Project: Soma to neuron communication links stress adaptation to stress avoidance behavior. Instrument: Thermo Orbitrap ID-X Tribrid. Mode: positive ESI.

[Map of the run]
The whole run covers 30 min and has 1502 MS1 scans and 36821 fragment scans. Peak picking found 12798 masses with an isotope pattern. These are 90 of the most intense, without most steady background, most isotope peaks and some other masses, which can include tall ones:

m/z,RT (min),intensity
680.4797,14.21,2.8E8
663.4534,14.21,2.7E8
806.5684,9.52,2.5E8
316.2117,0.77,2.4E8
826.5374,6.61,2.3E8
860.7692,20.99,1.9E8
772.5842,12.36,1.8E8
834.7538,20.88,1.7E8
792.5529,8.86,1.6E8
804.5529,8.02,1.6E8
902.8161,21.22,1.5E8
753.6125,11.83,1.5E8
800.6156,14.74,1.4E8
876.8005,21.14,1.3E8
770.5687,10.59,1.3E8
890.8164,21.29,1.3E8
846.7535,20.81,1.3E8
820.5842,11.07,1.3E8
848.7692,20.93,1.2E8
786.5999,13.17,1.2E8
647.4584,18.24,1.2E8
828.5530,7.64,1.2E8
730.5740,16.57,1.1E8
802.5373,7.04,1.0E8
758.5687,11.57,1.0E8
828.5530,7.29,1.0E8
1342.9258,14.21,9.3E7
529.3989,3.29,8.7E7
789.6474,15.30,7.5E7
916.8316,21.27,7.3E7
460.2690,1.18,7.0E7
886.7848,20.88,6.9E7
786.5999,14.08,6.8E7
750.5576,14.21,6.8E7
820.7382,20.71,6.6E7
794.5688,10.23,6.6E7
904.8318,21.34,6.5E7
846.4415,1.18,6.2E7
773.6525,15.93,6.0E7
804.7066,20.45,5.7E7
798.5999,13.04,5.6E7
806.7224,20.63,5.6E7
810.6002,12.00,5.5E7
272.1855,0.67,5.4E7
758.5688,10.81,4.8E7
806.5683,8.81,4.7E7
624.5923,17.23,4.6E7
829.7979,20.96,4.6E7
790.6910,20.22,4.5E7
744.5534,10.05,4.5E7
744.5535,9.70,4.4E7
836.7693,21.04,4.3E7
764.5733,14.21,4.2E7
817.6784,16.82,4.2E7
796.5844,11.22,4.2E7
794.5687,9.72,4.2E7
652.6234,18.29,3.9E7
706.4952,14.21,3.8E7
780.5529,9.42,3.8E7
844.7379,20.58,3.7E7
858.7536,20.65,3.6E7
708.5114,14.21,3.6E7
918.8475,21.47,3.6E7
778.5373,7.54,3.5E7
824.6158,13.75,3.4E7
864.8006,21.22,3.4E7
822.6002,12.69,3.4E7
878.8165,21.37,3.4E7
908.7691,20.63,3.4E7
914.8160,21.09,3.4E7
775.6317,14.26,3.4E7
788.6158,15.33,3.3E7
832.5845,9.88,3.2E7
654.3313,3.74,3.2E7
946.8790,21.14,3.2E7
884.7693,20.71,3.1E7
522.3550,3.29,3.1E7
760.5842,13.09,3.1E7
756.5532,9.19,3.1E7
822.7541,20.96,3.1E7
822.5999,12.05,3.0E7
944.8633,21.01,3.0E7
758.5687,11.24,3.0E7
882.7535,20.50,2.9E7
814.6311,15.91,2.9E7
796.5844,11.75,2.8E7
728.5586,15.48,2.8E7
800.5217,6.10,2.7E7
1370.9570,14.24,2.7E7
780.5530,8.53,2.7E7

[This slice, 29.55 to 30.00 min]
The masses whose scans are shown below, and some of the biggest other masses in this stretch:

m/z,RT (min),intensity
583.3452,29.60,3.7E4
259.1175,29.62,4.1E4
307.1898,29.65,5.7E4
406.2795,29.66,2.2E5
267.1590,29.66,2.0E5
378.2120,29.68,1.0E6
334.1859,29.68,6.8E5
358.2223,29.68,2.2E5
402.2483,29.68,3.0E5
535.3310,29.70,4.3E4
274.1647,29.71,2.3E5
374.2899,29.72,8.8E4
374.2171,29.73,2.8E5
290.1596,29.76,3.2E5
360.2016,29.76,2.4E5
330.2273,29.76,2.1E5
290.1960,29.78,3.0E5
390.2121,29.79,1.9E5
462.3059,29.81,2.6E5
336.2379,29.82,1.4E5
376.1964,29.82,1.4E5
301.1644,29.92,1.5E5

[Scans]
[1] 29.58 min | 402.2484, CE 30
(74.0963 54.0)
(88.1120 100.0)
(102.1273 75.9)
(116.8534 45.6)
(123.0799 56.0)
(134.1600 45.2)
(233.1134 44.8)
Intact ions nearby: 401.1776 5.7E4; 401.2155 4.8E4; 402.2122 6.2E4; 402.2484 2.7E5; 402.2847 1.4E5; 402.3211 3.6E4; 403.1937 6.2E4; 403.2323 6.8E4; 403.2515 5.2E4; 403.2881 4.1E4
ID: Composition C20H36NO7+; not identified further. This ion alone may not settle the call.
Peak assignments:
- 74.0963 C4H12N+
- 88.1120 C5H14N+
- 102.1273 C6H16N+
- 123.0799 C8H11O+

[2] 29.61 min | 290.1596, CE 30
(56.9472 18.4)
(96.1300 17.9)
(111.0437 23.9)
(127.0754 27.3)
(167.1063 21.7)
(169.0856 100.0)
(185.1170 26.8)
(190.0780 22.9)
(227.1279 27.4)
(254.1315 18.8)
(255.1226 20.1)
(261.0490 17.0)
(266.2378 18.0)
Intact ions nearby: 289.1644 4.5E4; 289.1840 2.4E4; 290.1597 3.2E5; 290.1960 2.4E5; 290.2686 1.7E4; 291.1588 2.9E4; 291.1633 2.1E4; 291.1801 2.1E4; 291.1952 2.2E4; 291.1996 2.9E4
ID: C13H24NO6+; most likely C13H20O6 as [M+NH4]+. No structure assigned.
Peak assignments:
- 111.0437 C6H7O2+
- 127.0754 C7H11O2+
- 167.1063 C10H15O2+
- 169.0856 C9H13O3+
- 185.1170 C10H17O3+
- 227.1279 C12H19O4+ loss of CH5NO2
- 255.1226 C13H19O5+ loss of H2O + NH3

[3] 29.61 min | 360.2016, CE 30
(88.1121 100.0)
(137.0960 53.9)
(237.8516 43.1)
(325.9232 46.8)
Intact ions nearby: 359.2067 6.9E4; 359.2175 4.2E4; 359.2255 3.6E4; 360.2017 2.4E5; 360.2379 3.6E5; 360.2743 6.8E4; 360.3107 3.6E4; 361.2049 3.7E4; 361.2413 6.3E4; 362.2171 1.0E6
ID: Ion formula probably C17H30NO7+. A better scan would help confirm this. The spectrum may be mixed.
Peak assignments:
- 88.1121 C5H14N+
- 137.0960 C9H13O+

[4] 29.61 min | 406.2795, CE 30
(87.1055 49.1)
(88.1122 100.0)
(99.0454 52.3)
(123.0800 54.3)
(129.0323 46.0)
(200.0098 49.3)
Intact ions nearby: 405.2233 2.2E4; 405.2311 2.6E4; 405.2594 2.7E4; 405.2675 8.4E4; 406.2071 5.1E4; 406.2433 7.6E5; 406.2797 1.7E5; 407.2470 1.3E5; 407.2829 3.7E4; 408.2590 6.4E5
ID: Ion formula probably C20H40NO7+. A better scan would help confirm this. The spectrum may be mixed.
Peak assignments:
- 88.1122 C5H14N+
- 123.0800 C8H11O+
- 129.0323 C9H5O+

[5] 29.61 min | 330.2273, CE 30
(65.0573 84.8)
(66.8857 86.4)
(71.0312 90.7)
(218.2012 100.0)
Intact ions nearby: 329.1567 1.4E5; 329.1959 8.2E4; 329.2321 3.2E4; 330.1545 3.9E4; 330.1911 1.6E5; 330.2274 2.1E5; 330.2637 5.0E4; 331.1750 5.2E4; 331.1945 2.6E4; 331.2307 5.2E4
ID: Ion formula probably C17H32NO5+. A better scan would help confirm this. Much of the strong signal is not assigned to this ion. The spectrum may be mixed.

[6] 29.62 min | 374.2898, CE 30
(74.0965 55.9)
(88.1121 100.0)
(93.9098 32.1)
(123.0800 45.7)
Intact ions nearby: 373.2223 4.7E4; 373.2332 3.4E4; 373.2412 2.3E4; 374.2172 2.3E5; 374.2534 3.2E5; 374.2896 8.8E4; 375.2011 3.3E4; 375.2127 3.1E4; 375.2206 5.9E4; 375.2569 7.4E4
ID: Ion formula probably C20H40NO5+. A better scan would help confirm this. The spectrum may be mixed.
Peak assignments:
- 74.0965 C4H12N+
- 88.1121 C5H14N+
- 123.0800 C8H11O+

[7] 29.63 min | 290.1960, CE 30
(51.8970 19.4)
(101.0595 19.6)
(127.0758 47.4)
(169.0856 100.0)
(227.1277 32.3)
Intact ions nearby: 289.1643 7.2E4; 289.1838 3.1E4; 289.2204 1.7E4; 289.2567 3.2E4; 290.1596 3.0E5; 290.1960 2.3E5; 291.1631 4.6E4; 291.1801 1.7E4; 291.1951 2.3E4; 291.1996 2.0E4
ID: Ion formula probably C14H28NO5+. Much of the strong signal is not assigned to this ion. The spectrum may be mixed.

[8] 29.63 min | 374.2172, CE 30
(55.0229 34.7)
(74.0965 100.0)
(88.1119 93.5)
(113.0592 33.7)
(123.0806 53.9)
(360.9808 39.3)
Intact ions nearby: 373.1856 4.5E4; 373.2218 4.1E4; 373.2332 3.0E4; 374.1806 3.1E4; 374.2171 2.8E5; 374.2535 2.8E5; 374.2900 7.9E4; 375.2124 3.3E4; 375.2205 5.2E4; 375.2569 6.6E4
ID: Ion formula probably C18H32NO7+. A better scan would help confirm this. The spectrum may be mixed.
Peak assignments:
- 74.0965 C4H12N+
- 88.1119 C5H14N+
- 113.0592 C6H9O2+
- 123.0806 C8H11O+

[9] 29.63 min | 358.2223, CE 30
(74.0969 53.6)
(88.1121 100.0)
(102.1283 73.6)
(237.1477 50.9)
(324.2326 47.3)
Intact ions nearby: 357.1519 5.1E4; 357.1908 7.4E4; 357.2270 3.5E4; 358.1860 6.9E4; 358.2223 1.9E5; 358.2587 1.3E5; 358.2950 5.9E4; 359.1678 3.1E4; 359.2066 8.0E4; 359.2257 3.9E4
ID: Ion formula probably C18H32NO6+. The spectrum may be mixed.
Peak assignments:
- 74.0969 C4H12N+
- 88.1121 C5H14N+
- 102.1283 C6H16N+
- 237.1477 C14H21O3+

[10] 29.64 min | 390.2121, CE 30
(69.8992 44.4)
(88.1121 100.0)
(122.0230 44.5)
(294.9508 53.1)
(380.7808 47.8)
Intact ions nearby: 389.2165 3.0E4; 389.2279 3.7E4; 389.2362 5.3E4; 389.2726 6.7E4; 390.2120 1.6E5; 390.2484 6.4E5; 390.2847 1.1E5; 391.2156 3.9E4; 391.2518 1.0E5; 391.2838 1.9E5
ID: Ion formula probably C18H32NO8+. A better scan would help confirm this. Much of the strong signal is not assigned to this ion. The spectrum may be mixed.

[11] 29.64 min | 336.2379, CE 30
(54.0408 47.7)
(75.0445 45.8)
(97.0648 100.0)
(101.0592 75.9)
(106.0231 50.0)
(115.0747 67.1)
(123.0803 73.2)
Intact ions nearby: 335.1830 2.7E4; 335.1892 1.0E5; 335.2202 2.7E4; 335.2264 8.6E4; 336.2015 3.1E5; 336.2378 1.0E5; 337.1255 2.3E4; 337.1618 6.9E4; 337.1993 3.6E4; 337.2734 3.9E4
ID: Ion formula probably C16H34NO6+. The spectrum may be mixed.
Peak assignments:
- 75.0445 C3H7O2+
- 97.0648 C6H9O+
- 101.0592 C5H9O2+
- 115.0747 C6H11O2+
- 123.0803 C8H11O+

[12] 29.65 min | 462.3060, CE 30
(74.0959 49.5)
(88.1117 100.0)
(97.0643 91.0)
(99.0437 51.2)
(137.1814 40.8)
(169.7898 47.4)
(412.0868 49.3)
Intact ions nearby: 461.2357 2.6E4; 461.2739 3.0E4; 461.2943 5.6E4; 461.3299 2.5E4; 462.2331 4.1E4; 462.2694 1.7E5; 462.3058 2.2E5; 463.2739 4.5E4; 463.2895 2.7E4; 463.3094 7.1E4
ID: Ion formula probably C23H44NO8+. This ion alone may not settle the call. The spectrum may be mixed.
Peak assignments:
- 74.0959 C4H12N+
- 88.1117 C5H14N+
- 97.0643 C6H9O+
- 99.0437 C5H7O2+

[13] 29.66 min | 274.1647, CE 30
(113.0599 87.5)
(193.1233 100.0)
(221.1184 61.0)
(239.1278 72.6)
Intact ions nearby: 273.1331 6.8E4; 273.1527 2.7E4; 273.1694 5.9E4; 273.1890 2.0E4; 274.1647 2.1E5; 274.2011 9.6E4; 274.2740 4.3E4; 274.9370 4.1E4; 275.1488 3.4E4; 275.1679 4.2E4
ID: C13H24NO5+; most likely C13H20O5 as [M+NH4]+. No structure assigned.

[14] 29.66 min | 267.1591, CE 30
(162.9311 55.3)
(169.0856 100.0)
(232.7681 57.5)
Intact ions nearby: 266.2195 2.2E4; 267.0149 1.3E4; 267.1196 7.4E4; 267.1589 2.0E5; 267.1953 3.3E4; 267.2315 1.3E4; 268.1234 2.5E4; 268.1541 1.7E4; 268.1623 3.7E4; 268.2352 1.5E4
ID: Ion formula probably C15H23O4+.

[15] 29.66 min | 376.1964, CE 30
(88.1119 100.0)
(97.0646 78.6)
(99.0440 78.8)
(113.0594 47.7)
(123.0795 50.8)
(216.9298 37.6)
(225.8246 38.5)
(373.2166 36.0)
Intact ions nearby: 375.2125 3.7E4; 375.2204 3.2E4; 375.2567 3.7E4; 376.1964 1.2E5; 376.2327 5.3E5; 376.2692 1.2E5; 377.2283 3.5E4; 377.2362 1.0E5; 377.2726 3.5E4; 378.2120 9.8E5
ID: Ion formula probably C17H30NO8+. The spectrum may be mixed.
Peak assignments:
- 88.1119 C5H14N+
- 97.0646 C6H9O+
- 99.0440 C5H7O2+
- 113.0594 C6H9O2+
- 123.0795 C8H11O+

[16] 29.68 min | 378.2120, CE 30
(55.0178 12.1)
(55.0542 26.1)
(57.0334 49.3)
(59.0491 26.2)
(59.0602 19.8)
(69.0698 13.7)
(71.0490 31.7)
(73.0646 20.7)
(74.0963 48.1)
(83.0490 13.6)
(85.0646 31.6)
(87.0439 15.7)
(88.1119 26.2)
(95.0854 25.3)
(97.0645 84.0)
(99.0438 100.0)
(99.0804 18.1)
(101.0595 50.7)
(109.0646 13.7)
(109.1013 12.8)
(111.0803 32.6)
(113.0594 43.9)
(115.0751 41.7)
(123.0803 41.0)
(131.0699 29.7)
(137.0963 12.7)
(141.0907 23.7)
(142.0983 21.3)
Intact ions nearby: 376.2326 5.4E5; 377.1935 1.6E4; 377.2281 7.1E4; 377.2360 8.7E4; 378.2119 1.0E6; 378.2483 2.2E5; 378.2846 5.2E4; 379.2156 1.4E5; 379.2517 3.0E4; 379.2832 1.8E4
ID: Ion formula probably C17H32NO8+. A better scan would help confirm this.
Peak assignments:
- 55.0178 C3H3O+
- 55.0542 C4H7+
- 57.0334 C3H5O+
- 59.0491 C3H7O+
- 69.0698 C5H9+
- 71.0490 C4H7O+
- 73.0646 C4H9O+
- 83.0490 C5H7O+
- 85.0646 C5H9O+
- 87.0439 C4H7O2+
- 95.0854 C7H11+
- 97.0645 C6H9O+
- 99.0438 C5H7O2+
- 99.0804 C6H11O+
- 101.0595 C5H9O2+
- 109.0646 C7H9O+
- 109.1013 C8H13+
- 111.0803 C7H11O+
- 113.0594 C6H9O2+
- 115.0751 C6H11O2+
- 123.0803 C8H11O+
- 131.0699 C6H11O3+
- 137.0963 C9H13O+
- 141.0907 C8H13O2+

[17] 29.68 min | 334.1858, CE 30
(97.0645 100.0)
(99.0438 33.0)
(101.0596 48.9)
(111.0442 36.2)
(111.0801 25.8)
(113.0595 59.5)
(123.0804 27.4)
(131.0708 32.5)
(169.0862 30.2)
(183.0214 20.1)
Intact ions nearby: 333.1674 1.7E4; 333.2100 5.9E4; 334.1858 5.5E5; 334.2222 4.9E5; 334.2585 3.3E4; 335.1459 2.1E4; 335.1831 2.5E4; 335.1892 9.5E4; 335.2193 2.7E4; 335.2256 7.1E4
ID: C15H28NO7+; most likely C15H24O7 as [M+NH4]+. No structure assigned. The spectrum may be mixed.
Peak assignments:
- 97.0645 C6H9O+
- 99.0438 C5H7O2+
- 101.0596 C5H9O2+
- 111.0442 C6H7O2+
- 111.0801 C7H11O+
- 113.0595 C6H9O2+
- 123.0804 C8H11O+
- 131.0708 C6H11O3+
- 169.0862 C9H13O3+

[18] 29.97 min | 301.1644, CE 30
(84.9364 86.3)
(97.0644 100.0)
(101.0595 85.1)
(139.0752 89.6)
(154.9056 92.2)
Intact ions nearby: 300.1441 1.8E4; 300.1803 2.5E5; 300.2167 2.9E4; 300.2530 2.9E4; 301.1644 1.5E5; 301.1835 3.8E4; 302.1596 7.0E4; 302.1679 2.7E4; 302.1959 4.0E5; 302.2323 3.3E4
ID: Composition C15H25O6+; not identified further. This ion alone may not settle the call.
Peak assignments:
- 97.0644 C6H9O+
- 101.0595 C5H9O2+
- 139.0752 C8H11O2+

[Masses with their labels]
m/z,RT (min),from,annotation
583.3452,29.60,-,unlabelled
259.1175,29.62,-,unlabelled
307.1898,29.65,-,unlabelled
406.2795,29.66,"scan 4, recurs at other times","tentatively C20H40NO7+ (the spectrum may be mixed) (perhaps background, or a peak's tail)"
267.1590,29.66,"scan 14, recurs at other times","tentatively C15H23O4+ (perhaps background, or a peak's tail)"
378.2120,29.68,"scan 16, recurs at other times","tentatively C17H32NO8+ (perhaps background, or a peak's tail)"
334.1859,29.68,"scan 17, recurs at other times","probably C15H24O7 [M+NH4]+ (the spectrum may be mixed) (perhaps background, or a peak's tail)"
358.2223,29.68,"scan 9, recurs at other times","tentatively C18H32NO6+ (the spectrum may be mixed) (perhaps background, or a peak's tail)"
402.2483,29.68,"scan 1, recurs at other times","probably C20H36NO7+ (perhaps background, or a peak's tail)"
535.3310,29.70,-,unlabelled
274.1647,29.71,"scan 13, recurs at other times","probably C13H20O5 [M+NH4]+ (perhaps background, or a peak's tail)"
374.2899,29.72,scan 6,tentatively C20H40NO5+ (the spectrum may be mixed)
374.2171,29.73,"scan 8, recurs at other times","tentatively C18H32NO7+ (the spectrum may be mixed) (perhaps background, or a peak's tail)"
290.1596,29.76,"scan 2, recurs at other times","probably C13H20O6 [M+NH4]+ (perhaps background, or a peak's tail)"
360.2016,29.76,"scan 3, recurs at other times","tentatively C17H30NO7+ (the spectrum may be mixed) (perhaps background, or a peak's tail)"
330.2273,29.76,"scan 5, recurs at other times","tentatively C17H32NO5+ (the spectrum may be mixed) (perhaps background, or a peak's tail)"
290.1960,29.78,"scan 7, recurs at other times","tentatively C14H28NO5+ (the spectrum may be mixed) (perhaps background, or a peak's tail)"
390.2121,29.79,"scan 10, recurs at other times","tentatively C18H32NO8+ (the spectrum may be mixed) (perhaps background, or a peak's tail)"
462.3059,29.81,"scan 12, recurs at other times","tentatively C23H44NO8+ (the spectrum may be mixed) (perhaps background, or a peak's tail)"
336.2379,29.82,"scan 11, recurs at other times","tentatively C16H34NO6+ (the spectrum may be mixed) (perhaps background, or a peak's tail)"
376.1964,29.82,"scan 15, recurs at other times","tentatively C17H30NO8+ (the spectrum may be mixed) (perhaps background, or a peak's tail)"
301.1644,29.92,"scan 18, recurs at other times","probably C15H25O6+ (perhaps background, or a peak's tail)"